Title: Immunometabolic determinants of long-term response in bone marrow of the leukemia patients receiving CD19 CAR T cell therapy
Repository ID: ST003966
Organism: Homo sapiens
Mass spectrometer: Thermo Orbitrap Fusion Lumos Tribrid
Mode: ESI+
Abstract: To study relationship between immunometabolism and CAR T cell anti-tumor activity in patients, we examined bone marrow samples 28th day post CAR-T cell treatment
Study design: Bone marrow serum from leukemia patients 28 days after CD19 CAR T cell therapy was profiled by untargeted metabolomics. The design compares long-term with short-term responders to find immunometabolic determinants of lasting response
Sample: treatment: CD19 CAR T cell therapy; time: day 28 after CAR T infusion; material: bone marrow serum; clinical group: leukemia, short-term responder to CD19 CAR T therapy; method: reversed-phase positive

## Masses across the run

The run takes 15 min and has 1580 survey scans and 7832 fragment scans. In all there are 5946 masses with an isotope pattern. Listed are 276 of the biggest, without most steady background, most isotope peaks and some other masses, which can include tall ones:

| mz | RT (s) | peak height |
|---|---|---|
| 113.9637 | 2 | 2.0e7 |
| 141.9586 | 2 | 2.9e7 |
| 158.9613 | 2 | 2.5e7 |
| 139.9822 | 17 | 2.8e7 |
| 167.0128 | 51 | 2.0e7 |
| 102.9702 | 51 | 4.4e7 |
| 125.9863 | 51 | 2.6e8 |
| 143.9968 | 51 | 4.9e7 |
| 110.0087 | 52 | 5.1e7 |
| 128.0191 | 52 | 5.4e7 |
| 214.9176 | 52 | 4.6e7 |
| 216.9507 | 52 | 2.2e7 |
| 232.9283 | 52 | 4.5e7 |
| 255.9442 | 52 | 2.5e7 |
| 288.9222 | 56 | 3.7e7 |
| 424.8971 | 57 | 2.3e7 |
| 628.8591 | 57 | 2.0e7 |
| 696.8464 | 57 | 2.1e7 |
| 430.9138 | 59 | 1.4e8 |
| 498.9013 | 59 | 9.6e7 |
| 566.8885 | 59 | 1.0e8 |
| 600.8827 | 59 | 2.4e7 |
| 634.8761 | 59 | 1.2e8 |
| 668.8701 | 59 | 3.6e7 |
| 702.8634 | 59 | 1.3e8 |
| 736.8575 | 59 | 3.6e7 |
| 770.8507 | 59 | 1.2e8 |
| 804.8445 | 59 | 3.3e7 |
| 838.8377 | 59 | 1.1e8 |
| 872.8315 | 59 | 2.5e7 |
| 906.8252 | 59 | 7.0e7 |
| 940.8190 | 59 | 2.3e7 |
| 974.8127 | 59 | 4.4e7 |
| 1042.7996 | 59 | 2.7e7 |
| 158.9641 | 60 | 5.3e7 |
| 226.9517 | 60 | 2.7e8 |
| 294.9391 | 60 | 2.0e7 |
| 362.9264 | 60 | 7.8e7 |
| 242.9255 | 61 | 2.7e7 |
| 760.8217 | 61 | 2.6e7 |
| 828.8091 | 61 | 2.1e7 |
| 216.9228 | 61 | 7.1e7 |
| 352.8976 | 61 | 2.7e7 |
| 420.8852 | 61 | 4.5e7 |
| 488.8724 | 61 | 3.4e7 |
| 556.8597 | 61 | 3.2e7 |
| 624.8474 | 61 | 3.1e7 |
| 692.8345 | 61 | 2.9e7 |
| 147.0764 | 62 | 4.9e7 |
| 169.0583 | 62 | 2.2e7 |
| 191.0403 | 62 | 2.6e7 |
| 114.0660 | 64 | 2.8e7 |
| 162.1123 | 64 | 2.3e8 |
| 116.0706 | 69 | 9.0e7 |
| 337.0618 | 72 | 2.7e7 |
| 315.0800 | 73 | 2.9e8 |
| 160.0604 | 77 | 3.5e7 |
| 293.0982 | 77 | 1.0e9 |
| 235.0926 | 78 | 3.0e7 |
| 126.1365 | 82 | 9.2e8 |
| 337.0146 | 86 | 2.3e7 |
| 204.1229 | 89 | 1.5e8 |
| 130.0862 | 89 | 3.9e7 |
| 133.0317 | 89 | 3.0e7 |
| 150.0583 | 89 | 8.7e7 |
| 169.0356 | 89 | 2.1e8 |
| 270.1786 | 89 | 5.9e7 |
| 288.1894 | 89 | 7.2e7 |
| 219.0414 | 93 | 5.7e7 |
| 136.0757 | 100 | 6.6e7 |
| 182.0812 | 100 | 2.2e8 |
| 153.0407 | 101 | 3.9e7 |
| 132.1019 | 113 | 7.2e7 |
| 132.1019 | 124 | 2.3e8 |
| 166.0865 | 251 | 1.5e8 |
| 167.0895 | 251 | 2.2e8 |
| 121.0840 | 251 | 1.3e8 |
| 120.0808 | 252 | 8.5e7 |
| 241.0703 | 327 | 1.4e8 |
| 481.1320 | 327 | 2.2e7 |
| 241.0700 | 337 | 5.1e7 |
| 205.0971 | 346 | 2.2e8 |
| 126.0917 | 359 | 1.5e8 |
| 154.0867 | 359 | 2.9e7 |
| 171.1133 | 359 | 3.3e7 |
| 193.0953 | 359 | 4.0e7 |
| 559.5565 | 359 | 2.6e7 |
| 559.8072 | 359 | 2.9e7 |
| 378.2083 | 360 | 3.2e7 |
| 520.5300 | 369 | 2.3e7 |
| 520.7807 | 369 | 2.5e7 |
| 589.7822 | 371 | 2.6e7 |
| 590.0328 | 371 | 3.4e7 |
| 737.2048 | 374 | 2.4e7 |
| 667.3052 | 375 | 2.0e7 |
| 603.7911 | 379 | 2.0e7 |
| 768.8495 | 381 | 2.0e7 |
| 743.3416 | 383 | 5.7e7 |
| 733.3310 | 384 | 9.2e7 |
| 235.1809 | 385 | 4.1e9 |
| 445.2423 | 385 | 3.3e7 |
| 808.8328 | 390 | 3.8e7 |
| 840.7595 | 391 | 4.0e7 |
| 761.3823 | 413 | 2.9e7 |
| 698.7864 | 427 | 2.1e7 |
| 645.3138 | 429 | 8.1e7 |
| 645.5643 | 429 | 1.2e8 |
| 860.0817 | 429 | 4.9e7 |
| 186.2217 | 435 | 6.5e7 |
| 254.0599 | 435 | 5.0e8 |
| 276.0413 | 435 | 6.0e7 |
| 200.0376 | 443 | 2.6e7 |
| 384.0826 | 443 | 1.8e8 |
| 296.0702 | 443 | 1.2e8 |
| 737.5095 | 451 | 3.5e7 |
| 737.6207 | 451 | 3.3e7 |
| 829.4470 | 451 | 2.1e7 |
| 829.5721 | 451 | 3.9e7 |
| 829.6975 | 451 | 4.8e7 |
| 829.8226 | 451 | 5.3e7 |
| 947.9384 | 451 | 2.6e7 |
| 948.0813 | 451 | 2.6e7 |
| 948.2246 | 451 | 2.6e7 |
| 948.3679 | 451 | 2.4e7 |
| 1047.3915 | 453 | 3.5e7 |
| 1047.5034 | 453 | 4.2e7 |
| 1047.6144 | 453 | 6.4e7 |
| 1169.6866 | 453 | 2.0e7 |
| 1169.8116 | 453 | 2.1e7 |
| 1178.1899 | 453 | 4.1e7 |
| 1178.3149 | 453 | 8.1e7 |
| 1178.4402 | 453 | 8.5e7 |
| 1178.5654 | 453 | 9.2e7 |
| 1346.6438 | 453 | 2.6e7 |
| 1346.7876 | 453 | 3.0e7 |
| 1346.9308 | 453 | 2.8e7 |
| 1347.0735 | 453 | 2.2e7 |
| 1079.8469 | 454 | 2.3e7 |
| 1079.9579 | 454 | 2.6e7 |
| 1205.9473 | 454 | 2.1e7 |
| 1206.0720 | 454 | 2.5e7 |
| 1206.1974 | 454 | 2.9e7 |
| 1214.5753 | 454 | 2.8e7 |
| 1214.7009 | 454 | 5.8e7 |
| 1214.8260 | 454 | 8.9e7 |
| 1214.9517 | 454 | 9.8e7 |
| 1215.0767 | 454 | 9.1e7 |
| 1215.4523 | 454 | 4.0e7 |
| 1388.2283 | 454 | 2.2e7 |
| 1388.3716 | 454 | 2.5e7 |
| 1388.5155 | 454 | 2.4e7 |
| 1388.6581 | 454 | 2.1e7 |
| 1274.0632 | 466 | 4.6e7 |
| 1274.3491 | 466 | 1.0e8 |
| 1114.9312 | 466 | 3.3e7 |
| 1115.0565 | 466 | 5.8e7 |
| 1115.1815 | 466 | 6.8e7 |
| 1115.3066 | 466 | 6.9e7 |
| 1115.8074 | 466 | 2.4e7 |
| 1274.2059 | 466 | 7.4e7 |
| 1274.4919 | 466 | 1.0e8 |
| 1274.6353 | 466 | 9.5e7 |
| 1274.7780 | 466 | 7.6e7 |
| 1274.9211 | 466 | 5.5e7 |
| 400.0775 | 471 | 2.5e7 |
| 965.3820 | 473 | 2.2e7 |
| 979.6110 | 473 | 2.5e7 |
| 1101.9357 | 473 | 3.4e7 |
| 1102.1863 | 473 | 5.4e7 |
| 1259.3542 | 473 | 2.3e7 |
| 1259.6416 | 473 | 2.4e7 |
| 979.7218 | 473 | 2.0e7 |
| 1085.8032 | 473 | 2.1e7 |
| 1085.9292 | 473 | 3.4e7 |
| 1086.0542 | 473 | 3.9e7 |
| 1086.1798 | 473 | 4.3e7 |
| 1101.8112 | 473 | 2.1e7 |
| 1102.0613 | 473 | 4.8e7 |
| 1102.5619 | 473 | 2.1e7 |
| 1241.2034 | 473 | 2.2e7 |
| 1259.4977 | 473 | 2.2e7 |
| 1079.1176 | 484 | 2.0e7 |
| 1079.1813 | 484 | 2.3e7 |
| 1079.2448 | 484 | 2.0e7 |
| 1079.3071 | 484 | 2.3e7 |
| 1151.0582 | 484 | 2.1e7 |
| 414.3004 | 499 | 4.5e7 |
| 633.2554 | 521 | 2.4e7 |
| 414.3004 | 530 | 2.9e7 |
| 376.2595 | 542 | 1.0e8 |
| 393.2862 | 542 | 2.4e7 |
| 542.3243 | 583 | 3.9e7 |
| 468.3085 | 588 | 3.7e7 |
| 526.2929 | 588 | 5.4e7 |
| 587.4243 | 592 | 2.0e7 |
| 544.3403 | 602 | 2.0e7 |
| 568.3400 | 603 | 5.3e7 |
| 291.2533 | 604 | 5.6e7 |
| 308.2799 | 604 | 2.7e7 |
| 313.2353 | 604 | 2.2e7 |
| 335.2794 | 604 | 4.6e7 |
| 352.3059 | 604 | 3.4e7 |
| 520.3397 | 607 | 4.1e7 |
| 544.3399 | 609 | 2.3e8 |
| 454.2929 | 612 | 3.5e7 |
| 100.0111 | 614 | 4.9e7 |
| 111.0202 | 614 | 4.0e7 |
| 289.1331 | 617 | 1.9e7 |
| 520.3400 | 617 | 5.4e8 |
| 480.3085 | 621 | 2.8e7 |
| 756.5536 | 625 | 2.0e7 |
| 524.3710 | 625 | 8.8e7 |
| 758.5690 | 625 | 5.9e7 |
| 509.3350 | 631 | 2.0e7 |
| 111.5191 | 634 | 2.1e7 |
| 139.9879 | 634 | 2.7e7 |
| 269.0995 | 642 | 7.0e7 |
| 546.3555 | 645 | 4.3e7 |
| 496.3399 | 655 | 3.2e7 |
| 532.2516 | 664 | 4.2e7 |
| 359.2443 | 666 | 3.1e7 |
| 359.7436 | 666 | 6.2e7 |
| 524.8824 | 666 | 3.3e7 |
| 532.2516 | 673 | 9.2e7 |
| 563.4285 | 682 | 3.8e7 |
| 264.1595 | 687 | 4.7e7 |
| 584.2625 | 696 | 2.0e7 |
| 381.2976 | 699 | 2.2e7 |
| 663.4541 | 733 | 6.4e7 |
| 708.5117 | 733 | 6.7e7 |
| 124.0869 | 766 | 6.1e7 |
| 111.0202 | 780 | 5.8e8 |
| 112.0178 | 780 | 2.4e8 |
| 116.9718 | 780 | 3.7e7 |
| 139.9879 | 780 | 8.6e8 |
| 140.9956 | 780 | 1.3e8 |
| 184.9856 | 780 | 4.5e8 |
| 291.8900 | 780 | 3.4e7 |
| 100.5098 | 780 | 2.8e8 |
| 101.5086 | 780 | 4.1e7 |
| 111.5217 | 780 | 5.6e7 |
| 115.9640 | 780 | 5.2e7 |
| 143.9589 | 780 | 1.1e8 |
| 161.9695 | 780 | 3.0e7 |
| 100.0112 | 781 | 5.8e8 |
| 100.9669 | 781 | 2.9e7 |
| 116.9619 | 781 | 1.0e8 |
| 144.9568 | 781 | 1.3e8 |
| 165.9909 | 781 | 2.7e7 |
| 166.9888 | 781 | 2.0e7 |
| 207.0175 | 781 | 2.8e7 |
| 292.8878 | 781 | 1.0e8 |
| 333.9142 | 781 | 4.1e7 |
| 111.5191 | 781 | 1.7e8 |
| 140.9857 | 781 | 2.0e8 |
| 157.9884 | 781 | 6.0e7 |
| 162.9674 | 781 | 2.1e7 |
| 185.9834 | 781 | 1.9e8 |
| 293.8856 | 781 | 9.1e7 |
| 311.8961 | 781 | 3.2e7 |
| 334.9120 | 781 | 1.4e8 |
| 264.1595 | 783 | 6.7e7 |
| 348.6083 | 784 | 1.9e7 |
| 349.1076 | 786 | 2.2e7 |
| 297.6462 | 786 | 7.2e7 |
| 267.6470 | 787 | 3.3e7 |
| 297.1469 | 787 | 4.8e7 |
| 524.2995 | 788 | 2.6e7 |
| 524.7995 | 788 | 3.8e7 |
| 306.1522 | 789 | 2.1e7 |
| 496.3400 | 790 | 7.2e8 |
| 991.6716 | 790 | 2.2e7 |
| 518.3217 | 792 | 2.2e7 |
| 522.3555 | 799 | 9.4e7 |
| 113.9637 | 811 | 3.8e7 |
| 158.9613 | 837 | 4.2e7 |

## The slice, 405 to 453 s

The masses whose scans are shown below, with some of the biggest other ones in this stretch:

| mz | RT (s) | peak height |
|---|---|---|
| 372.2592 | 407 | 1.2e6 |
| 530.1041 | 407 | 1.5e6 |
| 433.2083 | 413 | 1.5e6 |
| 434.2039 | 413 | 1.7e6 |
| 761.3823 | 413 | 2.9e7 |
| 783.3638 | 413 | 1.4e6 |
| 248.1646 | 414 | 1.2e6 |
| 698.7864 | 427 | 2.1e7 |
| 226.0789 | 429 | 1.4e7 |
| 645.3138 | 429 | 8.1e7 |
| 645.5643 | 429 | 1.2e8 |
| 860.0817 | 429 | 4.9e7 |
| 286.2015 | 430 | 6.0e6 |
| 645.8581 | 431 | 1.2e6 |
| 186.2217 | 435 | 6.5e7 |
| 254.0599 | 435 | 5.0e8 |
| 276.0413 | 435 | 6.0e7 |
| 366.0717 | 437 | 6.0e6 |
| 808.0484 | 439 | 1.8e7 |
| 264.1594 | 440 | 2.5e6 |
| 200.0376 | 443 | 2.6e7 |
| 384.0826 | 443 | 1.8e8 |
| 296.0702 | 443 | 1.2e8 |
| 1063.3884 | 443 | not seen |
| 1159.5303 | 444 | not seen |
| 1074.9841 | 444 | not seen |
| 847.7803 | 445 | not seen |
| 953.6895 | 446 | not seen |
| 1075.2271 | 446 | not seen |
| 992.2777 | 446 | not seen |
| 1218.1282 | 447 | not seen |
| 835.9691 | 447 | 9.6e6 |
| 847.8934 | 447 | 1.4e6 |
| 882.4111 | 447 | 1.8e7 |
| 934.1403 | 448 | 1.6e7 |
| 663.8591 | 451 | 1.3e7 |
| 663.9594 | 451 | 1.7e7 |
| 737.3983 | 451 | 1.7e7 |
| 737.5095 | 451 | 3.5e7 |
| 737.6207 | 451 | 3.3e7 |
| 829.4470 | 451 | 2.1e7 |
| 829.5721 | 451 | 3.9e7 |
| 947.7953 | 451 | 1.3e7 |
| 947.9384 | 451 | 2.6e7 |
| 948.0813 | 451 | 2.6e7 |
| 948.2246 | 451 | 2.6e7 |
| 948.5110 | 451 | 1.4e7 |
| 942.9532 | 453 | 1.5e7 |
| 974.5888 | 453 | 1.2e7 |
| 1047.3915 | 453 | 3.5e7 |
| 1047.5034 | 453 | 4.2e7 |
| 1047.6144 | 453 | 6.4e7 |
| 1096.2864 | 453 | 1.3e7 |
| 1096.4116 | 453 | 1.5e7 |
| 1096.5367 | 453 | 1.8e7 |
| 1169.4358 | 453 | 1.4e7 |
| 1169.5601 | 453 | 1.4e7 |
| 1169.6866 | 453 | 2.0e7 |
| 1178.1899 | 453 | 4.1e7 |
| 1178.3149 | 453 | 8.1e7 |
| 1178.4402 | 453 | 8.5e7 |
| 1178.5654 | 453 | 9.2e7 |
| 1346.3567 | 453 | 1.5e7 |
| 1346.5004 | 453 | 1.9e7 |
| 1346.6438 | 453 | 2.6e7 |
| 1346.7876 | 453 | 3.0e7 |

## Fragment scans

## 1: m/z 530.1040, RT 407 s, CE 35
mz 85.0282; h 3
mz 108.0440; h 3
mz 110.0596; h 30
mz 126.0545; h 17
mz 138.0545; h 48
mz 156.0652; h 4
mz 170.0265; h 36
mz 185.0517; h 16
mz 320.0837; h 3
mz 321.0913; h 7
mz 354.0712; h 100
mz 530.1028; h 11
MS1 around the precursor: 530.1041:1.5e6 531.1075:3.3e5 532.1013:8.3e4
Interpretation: Neutral losses: C6H8O6 to 354.0712. By mass alone: 138.0545 C7H8NO2+, 126.0545 C6H8NO2+, 110.0596 C6H8NO+.

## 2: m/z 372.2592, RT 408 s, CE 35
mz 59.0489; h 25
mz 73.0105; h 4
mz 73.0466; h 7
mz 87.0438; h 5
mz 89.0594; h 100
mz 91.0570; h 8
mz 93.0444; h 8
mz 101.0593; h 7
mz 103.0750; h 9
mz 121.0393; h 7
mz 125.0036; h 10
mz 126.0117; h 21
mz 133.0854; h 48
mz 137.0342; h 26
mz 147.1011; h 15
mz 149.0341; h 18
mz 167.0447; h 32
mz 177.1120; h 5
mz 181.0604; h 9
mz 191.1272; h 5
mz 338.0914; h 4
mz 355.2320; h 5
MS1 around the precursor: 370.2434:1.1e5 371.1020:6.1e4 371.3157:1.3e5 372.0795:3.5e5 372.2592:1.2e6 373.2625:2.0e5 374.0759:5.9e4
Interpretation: Ion C16H38NO8+, likely [M+NH4]+ of C16H34O8; structure open. Class: Organooxygen compounds. A better scan would help confirm this.
Peak assignments:
  59.0489 C3H7O+
  87.0438 C4H7O2+
  89.0594 C4H9O2+
  101.0593 C5H9O2+
  103.0750 C5H11O2+
  133.0854 C6H13O3+
  147.1011 C7H15O3+
  177.1120 C8H17O4+
  191.1272 C9H19O4+
  355.2320 C16H35O8+ (NH3 lost)
Chance of each structure for C16H34O8 [M+NH4]+:
  COCCOCCOCCOCCOCCOCCOCCOC 7%
  CC(O)COC(C)COCCOCCOCCOCCOCCO (in silico) 5%
  OCCCOCCOCCOCCOCCOCCOCCCO 3%
  other 85%

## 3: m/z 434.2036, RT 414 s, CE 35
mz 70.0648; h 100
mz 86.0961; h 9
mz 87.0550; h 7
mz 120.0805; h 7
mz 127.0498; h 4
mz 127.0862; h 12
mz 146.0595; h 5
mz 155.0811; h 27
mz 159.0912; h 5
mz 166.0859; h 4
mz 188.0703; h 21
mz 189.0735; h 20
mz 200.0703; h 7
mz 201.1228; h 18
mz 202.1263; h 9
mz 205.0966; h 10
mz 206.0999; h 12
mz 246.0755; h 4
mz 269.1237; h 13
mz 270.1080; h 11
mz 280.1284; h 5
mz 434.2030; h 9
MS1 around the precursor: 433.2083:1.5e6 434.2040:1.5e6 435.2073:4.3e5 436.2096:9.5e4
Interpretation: Best ion formula, uncertain: C20H28N5O6+.
Peak assignments:
  70.0648 C4H8N+
  86.0961 C5H12N+
  87.0550 C3H7N2O+
  120.0805 C8H10N+
  127.0498 C5H7N2O2+
  127.0862 C6H11N2O+
  146.0595 C9H8NO+
  155.0811 C7H11N2O2+
  159.0912 C10H11N2+
  166.0859 C9H12NO2+
  188.0703 C11H10NO2+
  200.0703 C12H10NO2+
  201.1228 C9H17N2O3+
  205.0966 C11H13N2O2+
  246.0755 C13H12NO4+
  269.1237 C11H17N4O4+
  270.1080 C11H16N3O5+
  280.1284 C13H18N3O4+
  434.2030 C20H28N5O6+ (precursor)

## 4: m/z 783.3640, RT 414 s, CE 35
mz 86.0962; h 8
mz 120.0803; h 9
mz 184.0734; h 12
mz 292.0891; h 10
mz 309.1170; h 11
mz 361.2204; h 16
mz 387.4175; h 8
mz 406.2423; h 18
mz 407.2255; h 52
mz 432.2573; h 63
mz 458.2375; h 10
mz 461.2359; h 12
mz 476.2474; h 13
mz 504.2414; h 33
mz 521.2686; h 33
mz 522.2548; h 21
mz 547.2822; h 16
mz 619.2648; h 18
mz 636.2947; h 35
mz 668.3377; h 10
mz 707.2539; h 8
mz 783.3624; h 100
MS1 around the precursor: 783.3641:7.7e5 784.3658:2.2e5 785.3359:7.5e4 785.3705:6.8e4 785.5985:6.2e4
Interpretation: Best ion formula, uncertain: C35H52N8NaO11+. This ion alone may not settle the call.
Peak assignments:
  86.0962 C5H12N+
  120.0803 C8H10N+
  292.0891 C11H15N3NaO5+
  636.2947 C26H43N7NaO10+
  783.3624 C35H52N8NaO11+ (precursor)

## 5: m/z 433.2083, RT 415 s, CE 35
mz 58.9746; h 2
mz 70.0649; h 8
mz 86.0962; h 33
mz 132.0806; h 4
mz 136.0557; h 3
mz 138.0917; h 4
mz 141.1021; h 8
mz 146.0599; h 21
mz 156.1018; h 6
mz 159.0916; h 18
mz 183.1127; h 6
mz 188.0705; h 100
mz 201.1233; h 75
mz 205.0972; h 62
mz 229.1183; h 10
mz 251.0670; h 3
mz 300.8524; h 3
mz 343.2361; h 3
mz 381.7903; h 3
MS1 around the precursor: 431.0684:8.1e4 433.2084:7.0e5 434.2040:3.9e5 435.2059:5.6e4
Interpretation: Tentatively CCC(C)C(N)C(=O)NC(CC(=O)O)C(=O)NC(Cc1c[nH]c2ccccc12)C(=O)O or a related isomer (C21H28N4O6, [M+H]+). Class: Polypeptides.
Peak assignments:
  70.0649 C4H8N+
  86.0962 C5H12N+
  141.1021 C7H13N2O+
  146.0599 C9H8NO+
  156.1018 C8H14NO2+
  159.0916 C10H11N2+
  183.1127 C9H15N2O2+
  188.0705 C11H10NO2+
  201.1233 C9H17N2O3+
  205.0972 C11H13N2O2+
  229.1183 C10H17N2O4+

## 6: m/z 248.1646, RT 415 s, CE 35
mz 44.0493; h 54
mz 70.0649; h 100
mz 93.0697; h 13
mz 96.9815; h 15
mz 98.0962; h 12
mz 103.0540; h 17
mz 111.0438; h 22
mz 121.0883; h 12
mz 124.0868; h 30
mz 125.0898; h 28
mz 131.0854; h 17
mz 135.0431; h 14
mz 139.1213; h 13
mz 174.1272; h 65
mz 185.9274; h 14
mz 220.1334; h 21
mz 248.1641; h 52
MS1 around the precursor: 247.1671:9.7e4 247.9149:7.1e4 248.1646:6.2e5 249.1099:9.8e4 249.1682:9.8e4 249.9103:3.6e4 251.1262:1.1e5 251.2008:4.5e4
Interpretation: Likely Meperidine, CCOC(=O)C1(c2ccccc2)CCN(C)CC1 (C15H21NO2, [M+H]+). Class: Piperidines.
Peak assignments:
  44.0493 C2H6N+
  70.0649 C4H8N+
  93.0697 C7H9+
  98.0962 C6H12N+
  103.0540 C8H7+
  111.0438 C6H7O2+
  121.0883 C8H11N+•
  131.0854 C10H11+
  135.0431 C8H7O2+
  174.1272 C12H16N+ from *C1(c2ccccc2)CCN(C)CC1
  220.1334 C13H18NO2+ (C2H4 lost)
  248.1641 C15H22NO2+ (precursor)
Chance of each structure:
  Meperidine, CCOC(=O)C1(c2ccccc2)CCN(C)CC1 as [M+H]+ 89%
  1-ethyl-1-methyl-4-phenylpiperidin-1-ium-4-carboxylic acid, CC[N+]1(C)CCC(C(=O)O)(c2ccccc2)CC1 as [M+H]+ 5%
  other 6%

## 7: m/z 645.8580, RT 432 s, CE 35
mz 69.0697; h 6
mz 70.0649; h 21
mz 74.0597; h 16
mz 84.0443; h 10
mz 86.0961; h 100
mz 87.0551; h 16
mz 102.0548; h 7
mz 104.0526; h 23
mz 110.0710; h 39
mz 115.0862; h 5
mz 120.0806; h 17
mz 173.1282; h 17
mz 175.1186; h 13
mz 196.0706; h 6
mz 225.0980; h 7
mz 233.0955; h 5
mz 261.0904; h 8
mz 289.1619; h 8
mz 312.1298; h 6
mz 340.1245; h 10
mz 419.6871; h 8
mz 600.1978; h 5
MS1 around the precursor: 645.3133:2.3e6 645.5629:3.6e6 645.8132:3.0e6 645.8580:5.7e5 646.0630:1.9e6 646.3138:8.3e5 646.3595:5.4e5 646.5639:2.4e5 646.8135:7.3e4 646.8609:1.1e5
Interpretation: By mass alone: 173.1282 C8H17N2O2+, 120.0806 C8H10N+, 110.0710 C5H8N3+, 102.0548 C4H8NO2+, 87.0551 C3H7N2O+, 86.0961 C5H12N+, 84.0443 C4H6NO+, 74.0597 C3H8NO+, 70.0649 C4H8N+, 69.0697 C5H9+. Possible markers: 120.0806 (phenylalanine immonium), 110.0710 (histidine immonium), 86.0961 (leucine or isoleucine immonium). The spectrum may be mixed.

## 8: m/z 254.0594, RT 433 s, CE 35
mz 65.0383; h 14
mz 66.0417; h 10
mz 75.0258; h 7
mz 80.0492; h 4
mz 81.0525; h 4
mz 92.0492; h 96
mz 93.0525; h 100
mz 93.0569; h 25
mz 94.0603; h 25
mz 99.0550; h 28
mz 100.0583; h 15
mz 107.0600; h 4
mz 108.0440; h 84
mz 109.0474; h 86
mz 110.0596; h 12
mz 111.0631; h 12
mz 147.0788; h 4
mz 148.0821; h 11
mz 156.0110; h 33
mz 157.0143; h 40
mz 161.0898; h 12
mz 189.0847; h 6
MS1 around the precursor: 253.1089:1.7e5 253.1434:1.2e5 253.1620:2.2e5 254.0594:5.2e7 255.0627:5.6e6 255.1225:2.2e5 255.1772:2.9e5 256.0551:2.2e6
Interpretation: Ion C10H12N3O3S+, likely [M+H]+ of C10H11N3O3S; structure open. Class: Benzene and substituted derivatives.
Peak assignments:
  65.0383 C5H5+
  75.0258 C3H7S+
  92.0492 C6H6N+
  93.0569 C6H7N+•
  99.0550 C4H7N2O+
  108.0440 C6H6NO+
  110.0596 C6H8NO+
  156.0110 C6H6NO2S+ (C4H6N2O lost)

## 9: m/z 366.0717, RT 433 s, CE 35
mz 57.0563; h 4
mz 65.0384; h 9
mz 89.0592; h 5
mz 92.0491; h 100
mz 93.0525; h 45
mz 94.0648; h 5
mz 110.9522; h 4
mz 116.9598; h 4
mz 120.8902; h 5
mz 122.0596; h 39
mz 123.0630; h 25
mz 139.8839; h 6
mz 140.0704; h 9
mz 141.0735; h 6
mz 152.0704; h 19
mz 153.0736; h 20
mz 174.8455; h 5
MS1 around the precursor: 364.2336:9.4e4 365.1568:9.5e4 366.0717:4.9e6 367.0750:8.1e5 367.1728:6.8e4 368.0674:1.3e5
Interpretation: The ion is best explained as C16H14F2N3O3S+.
Peak assignments:
  65.0384 C5H5+
  92.0491 C6H6N+
  94.0648 C6H8N+
  122.0596 C7H8NO+

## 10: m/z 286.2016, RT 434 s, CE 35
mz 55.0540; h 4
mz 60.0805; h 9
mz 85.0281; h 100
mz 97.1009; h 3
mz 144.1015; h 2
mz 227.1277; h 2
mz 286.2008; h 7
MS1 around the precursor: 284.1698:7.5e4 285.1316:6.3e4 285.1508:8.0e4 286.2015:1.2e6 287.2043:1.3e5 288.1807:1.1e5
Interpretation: Ion formula C15H28NO4+; adduct and structure open. Class: Fatty Acyls.
Peak assignments:
  60.0805 C3H10N+
  85.0281 C4H5O2+
  286.2008 C15H28NO4+ (precursor)

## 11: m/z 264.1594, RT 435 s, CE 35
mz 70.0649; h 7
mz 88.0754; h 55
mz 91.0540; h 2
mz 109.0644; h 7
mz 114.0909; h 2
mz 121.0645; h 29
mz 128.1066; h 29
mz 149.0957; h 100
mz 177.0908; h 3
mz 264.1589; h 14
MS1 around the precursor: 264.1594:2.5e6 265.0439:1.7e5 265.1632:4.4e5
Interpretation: Ion formula C15H22NO3+; adduct and structure open. Class: Organooxygen compounds.
Peak assignments:
  70.0649 C4H8N+
  88.0754 C4H10NO+
  109.0644 C7H9O+
  121.0645 C8H9O+
  128.1066 C7H14NO+
  149.0957 C10H13O+
  264.1589 C15H22NO3+ (precursor)

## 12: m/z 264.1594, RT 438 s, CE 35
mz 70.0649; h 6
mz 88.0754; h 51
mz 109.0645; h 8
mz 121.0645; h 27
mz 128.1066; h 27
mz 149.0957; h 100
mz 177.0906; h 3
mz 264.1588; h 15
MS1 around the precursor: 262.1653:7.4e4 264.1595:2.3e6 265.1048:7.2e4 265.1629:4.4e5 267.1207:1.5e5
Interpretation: Ion formula C15H22NO3+; adduct and structure open. Class: Organooxygen compounds.
Peak assignments:
  70.0649 C4H8N+
  88.0754 C4H10NO+
  109.0645 C7H9O+
  121.0645 C8H9O+
  128.1066 C7H14NO+
  149.0957 C10H13O+
  264.1588 C15H22NO3+ (precursor)

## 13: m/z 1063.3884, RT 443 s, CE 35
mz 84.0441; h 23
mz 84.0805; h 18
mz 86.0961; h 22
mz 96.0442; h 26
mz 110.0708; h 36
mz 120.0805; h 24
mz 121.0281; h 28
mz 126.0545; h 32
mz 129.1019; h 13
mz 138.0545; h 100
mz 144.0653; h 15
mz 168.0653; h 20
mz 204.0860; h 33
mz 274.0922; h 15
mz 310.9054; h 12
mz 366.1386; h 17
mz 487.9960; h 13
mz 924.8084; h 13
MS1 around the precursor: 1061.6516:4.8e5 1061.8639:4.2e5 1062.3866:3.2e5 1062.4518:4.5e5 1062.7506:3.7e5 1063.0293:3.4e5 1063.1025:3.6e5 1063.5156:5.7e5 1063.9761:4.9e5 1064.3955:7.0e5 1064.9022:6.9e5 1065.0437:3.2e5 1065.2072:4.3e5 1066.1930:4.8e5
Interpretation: By mass alone: 168.0653 C8H10NO3+, 144.0653 C6H10NO3+, 138.0545 C7H8NO2+, 129.1019 C6H13N2O+, 126.0545 C6H8NO2+, 120.0805 C8H10N+, 110.0708 C5H8N3+, 96.0442 C5H6NO+, 86.0961 C5H12N+, 84.0805 C5H10N+, 84.0441 C4H6NO+. Possible markers: 120.0805 (phenylalanine immonium), 110.0708 (histidine immonium), 86.0961 (leucine or isoleucine immonium).

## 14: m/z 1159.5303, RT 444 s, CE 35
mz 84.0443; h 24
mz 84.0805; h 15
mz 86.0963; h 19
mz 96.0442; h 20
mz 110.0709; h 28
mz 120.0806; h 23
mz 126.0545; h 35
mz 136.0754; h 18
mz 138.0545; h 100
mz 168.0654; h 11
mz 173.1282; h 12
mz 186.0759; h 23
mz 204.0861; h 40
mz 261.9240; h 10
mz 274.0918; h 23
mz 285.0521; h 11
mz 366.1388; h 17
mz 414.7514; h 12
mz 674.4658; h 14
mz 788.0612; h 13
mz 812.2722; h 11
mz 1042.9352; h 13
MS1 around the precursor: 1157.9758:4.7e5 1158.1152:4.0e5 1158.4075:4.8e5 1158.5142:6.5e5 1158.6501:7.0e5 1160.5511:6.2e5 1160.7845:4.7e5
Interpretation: By mass alone: 173.1282 C8H17N2O2+, 168.0654 C8H10NO3+, 138.0545 C7H8NO2+, 136.0754 C8H10NO+, 126.0545 C6H8NO2+, 120.0806 C8H10N+, 110.0709 C5H8N3+, 96.0442 C5H6NO+, 86.0963 C5H12N+, 84.0805 C5H10N+, 84.0443 C4H6NO+. Possible markers: 136.0754 (tyrosine immonium), 120.0806 (phenylalanine immonium), 110.0709 (histidine immonium).

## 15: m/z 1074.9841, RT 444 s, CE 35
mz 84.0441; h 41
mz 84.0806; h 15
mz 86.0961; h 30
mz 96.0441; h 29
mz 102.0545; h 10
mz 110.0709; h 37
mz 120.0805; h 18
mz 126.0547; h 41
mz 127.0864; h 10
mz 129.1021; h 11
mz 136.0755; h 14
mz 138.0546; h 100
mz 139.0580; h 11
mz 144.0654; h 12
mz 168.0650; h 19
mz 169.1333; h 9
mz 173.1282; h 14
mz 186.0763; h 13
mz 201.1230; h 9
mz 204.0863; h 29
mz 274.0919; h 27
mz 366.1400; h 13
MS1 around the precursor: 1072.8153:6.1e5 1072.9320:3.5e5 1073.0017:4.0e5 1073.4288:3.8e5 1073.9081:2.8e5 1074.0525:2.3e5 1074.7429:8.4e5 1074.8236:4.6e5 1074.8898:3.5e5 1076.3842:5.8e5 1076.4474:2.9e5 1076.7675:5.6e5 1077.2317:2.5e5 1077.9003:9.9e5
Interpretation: By mass alone: 173.1282 C8H17N2O2+, 169.1333 C9H17N2O+, 168.0650 C8H10NO3+, 144.0654 C6H10NO3+, 138.0546 C7H8NO2+, 136.0755 C8H10NO+, 129.1021 C6H13N2O+, 127.0864 C6H11N2O+, 126.0547 C6H8NO2+, 120.0805 C8H10N+, 110.0709 C5H8N3+, 102.0545 C4H8NO2+, 96.0441 C5H6NO+, 86.0961 C5H12N+, 84.0806 C5H10N+, 84.0441 C4H6NO+. Possible markers: 120.0805 (phenylalanine immonium), 110.0709 (histidine immonium), 86.0961 (leucine or isoleucine immonium).

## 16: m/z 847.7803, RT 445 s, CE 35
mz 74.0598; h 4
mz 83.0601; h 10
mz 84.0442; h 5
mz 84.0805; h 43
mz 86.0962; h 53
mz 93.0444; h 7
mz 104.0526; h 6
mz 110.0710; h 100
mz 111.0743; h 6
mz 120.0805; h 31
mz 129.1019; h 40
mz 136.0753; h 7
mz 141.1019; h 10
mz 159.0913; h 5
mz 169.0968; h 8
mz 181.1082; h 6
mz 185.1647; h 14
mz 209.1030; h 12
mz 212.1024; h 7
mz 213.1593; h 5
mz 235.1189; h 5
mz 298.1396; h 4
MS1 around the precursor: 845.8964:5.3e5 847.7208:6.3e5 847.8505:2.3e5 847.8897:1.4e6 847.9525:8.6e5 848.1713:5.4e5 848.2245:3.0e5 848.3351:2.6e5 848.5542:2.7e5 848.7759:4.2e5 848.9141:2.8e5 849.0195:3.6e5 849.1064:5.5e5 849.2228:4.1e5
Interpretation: By mass alone: 169.0968 C8H13N2O2+, 141.1019 C7H13N2O+, 136.0753 C8H10NO+, 129.1019 C6H13N2O+, 120.0805 C8H10N+, 110.0710 C5H8N3+, 93.0444 C5H5N2+, 86.0962 C5H12N+, 84.0805 C5H10N+, 84.0442 C4H6NO+, 83.0601 C4H7N2+. Possible markers: 120.0805 (phenylalanine immonium), 110.0710 (histidine immonium), 86.0962 (leucine or isoleucine immonium).

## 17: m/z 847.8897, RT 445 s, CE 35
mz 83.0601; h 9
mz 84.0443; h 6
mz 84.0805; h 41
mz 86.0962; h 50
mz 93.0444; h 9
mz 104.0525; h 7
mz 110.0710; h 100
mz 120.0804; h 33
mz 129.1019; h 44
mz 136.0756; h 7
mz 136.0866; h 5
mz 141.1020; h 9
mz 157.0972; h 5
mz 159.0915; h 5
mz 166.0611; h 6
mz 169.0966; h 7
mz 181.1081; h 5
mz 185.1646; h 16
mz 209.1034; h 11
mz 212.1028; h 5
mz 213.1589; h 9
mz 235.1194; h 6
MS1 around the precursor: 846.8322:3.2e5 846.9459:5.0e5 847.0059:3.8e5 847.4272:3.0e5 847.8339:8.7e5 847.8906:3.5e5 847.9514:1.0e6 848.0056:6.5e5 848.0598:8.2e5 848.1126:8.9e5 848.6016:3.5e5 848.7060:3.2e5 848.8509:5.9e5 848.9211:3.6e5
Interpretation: By mass alone: 169.0966 C8H13N2O2+, 159.0915 C10H11N2+, 141.1020 C7H13N2O+, 136.0756 C8H10NO+, 129.1019 C6H13N2O+, 120.0804 C8H10N+, 110.0710 C5H8N3+, 93.0444 C5H5N2+, 86.0962 C5H12N+, 84.0805 C5H10N+, 84.0443 C4H6NO+, 83.0601 C4H7N2+. Possible markers: 120.0804 (phenylalanine immonium), 110.0710 (histidine immonium), 86.0962 (leucine or isoleucine immonium). The spectrum may be mixed.

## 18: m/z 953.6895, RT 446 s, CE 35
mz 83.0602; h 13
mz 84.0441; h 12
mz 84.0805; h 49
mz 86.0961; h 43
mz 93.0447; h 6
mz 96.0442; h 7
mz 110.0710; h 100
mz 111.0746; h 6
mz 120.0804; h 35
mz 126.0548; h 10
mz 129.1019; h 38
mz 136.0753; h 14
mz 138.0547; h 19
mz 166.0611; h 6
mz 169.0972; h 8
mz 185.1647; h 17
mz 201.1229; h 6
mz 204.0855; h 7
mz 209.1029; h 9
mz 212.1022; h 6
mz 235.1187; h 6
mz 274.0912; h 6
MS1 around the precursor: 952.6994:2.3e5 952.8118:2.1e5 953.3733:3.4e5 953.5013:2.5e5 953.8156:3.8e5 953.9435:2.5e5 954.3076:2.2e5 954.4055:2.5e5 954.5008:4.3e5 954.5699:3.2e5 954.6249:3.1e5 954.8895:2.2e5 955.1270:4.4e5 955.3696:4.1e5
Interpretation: By mass alone: 138.0547 C7H8NO2+, 136.0753 C8H10NO+, 129.1019 C6H13N2O+, 126.0548 C6H8NO2+, 120.0804 C8H10N+, 110.0710 C5H8N3+, 96.0442 C5H6NO+, 93.0447 C5H5N2+, 86.0961 C5H12N+, 84.0805 C5H10N+, 84.0441 C4H6NO+, 83.0602 C4H7N2+. Possible markers: 120.0804 (phenylalanine immonium), 110.0710 (histidine immonium), 86.0961 (leucine or isoleucine immonium).

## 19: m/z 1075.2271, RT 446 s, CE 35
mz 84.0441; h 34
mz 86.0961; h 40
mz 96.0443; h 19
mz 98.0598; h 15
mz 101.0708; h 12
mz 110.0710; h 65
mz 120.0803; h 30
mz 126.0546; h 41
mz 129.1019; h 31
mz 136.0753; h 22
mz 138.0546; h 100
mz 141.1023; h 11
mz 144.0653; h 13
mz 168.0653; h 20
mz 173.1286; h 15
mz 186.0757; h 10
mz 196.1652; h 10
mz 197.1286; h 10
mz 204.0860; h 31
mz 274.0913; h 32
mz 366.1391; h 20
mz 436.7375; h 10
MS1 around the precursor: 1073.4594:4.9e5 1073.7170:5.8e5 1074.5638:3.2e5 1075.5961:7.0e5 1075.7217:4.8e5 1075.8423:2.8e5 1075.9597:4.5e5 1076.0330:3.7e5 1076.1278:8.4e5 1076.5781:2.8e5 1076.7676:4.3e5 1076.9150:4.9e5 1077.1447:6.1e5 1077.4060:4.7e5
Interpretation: By mass alone: 168.0653 C8H10NO3+, 144.0653 C6H10NO3+, 138.0546 C7H8NO2+, 136.0753 C8H10NO+, 129.1019 C6H13N2O+, 126.0546 C6H8NO2+, 120.0803 C8H10N+, 110.0710 C5H8N3+, 101.0708 C4H9N2O+, 98.0598 C5H8NO+, 96.0443 C5H6NO+, 86.0961 C5H12N+, 84.0441 C4H6NO+. Possible markers: 136.0753 (tyrosine immonium), 120.0803 (phenylalanine immonium), 110.0710 (histidine immonium).

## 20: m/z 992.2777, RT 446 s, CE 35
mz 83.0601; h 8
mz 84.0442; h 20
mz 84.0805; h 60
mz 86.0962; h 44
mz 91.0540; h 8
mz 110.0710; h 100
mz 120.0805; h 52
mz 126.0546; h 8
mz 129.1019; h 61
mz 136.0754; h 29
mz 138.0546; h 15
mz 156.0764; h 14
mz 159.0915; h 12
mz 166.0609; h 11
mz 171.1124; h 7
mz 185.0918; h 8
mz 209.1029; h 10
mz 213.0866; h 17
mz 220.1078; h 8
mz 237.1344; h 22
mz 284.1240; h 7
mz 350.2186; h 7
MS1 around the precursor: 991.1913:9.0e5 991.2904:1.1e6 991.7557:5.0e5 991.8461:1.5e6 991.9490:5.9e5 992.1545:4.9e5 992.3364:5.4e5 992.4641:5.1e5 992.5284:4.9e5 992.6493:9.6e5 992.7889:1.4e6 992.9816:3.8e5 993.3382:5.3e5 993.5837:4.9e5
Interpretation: By mass alone: 171.1124 C8H15N2O2+, 159.0915 C10H11N2+, 156.0764 C6H10N3O2+, 138.0546 C7H8NO2+, 136.0754 C8H10NO+, 129.1019 C6H13N2O+, 126.0546 C6H8NO2+, 120.0805 C8H10N+, 110.0710 C5H8N3+, 91.0540 C7H7+, 86.0962 C5H12N+, 84.0805 C5H10N+, 84.0442 C4H6NO+, 83.0601 C4H7N2+. Possible markers: 136.0754 (tyrosine immonium), 120.0805 (phenylalanine immonium), 110.0710 (histidine immonium).

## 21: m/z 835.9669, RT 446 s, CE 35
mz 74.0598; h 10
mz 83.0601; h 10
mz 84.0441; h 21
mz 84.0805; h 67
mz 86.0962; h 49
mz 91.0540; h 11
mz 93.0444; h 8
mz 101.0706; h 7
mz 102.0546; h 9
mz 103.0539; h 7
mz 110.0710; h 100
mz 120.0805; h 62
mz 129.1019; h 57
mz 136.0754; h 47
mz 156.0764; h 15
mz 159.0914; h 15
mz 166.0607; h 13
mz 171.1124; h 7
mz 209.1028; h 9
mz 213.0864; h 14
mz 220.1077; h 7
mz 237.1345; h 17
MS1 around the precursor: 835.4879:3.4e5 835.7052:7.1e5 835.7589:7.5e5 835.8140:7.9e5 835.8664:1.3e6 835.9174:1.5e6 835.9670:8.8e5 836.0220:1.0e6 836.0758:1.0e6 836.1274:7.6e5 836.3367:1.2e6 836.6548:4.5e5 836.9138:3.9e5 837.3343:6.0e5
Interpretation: By mass alone: 171.1124 C8H15N2O2+, 159.0914 C10H11N2+, 156.0764 C6H10N3O2+, 136.0754 C8H10NO+, 129.1019 C6H13N2O+, 120.0805 C8H10N+, 110.0710 C5H8N3+, 103.0539 C8H7+, 102.0546 C4H8NO2+, 101.0706 C4H9N2O+, 93.0444 C5H5N2+, 91.0540 C7H7+, 86.0962 C5H12N+, 84.0805 C5H10N+, 84.0441 C4H6NO+, 83.0601 C4H7N2+, 74.0598 C3H8NO+. Possible markers: 159.0914 (tryptophan immonium), 136.0754 (tyrosine immonium), 120.0805 (phenylalanine immonium). The spectrum may be mixed.

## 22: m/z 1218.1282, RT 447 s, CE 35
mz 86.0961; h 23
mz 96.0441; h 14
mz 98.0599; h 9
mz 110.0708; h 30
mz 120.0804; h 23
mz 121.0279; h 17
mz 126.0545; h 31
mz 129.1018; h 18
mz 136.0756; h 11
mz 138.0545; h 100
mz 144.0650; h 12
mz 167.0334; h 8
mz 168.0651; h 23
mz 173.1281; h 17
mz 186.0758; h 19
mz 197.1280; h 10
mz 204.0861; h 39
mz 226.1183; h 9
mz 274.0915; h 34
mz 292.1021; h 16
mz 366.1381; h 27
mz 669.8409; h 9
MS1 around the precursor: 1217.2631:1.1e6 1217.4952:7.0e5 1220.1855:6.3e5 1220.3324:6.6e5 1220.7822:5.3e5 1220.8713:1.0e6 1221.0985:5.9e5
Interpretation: By mass alone: 173.1281 C8H17N2O2+, 168.0651 C8H10NO3+, 144.0650 C6H10NO3+, 138.0545 C7H8NO2+, 136.0756 C8H10NO+, 129.1018 C6H13N2O+, 126.0545 C6H8NO2+, 120.0804 C8H10N+, 110.0708 C5H8N3+, 98.0599 C5H8NO+, 96.0441 C5H6NO+, 86.0961 C5H12N+. Possible markers: 120.0804 (phenylalanine immonium), 110.0708 (histidine immonium), 86.0961 (leucine or isoleucine immonium).

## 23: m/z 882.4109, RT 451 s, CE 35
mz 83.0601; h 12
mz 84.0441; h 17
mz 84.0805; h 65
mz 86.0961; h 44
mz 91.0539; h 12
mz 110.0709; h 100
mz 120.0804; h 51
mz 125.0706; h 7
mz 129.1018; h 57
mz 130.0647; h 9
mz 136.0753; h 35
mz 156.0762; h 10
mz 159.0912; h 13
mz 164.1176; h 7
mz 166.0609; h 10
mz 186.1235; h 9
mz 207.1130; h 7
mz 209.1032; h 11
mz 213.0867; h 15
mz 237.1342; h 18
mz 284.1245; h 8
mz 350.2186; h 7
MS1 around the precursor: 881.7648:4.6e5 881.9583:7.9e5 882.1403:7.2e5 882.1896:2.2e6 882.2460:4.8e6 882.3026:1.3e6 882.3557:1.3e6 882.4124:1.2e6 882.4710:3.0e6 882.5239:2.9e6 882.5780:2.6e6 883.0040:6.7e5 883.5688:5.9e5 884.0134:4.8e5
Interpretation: By mass alone: 164.1176 C9H14N3+, 159.0912 C10H11N2+, 156.0762 C6H10N3O2+, 136.0753 C8H10NO+, 130.0647 C9H8N+, 129.1018 C6H13N2O+, 125.0706 C6H9N2O+, 120.0804 C8H10N+, 110.0709 C5H8N3+, 91.0539 C7H7+, 86.0961 C5H12N+, 84.0805 C5H10N+, 84.0441 C4H6NO+, 83.0601 C4H7N2+. Possible markers: 136.0753 (tyrosine immonium), 120.0804 (phenylalanine immonium), 110.0709 (histidine immonium). The spectrum may be mixed.

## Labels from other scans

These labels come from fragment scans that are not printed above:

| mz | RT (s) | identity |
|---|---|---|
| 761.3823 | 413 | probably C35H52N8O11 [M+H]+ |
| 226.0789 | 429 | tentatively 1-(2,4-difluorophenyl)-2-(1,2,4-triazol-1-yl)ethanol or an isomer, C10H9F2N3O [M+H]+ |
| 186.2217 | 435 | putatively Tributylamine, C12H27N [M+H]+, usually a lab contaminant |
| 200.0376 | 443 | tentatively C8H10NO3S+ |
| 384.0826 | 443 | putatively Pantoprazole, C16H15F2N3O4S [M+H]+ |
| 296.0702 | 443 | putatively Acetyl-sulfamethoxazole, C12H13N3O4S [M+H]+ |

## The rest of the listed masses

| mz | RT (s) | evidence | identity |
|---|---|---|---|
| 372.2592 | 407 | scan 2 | probably C16H34O8 [M+NH4]+ |
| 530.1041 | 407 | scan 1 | unknown |
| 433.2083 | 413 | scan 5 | tentatively CCC(C)C(N)C(=O)NC(CC(=O)O)C(=O)NC(Cc1c[nH]c2ccccc12)C(=O)O or an isomer, C21H28N4O6 [M+H]+ |
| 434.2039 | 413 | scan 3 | tentatively C20H28N5O6+ |
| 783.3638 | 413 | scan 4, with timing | probably [M+Na]+ of the molecule that gives 761.3823 (C35H52N8O11) |
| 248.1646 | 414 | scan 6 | likely Meperidine, C15H21NO2 [M+H]+ |
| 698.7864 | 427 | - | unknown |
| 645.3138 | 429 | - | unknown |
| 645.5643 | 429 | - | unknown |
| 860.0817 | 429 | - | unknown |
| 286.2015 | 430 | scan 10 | C15H28NO4+ |
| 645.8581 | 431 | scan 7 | unknown |
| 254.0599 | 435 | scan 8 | probably C10H11N3O3S [M+H]+ |
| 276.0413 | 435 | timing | probably [M+Na]+ of the molecule that gives 254.0599 (C10H11N3O3S) |
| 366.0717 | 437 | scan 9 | C16H14F2N3O3S+ |
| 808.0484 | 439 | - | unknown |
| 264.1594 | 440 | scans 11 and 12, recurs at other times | C15H22NO3+ (perhaps background, or a peak's tail) |
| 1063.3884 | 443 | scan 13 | unknown |
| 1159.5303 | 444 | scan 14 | unknown |
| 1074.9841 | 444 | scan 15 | unknown |
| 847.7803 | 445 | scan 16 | unknown |
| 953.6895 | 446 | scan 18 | unknown |
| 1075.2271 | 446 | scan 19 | unknown |
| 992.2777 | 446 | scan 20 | unknown |
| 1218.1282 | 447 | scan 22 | unknown |
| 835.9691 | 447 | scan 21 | unknown |
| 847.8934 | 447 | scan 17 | unknown |
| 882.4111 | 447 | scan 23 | unknown |
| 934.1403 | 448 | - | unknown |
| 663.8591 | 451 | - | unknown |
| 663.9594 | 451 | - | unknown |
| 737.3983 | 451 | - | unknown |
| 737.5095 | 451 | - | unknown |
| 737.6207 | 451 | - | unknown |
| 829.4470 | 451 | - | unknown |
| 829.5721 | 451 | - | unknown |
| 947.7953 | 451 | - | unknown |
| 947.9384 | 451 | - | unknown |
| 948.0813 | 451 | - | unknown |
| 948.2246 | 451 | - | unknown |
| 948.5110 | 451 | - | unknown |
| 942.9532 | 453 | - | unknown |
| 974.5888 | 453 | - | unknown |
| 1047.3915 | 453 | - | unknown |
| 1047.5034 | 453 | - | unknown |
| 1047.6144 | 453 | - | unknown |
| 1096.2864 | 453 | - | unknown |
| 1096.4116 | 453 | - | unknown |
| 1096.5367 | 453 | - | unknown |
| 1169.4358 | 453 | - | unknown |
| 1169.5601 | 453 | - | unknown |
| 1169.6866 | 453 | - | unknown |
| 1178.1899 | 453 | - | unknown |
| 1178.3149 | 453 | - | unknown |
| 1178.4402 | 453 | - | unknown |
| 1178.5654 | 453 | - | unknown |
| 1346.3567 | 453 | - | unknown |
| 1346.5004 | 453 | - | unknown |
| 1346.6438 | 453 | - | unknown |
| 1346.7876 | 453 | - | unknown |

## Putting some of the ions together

- At 413 s, 2 masses probably come from one molecule, C35H52N8O11: 761.3823 [M+H]+ and 783.3638 [M+Na]+.
- At 435 s, 2 masses probably come from one molecule, C10H11N3O3S: 254.0599 [M+H]+ and 276.0413 [M+Na]+.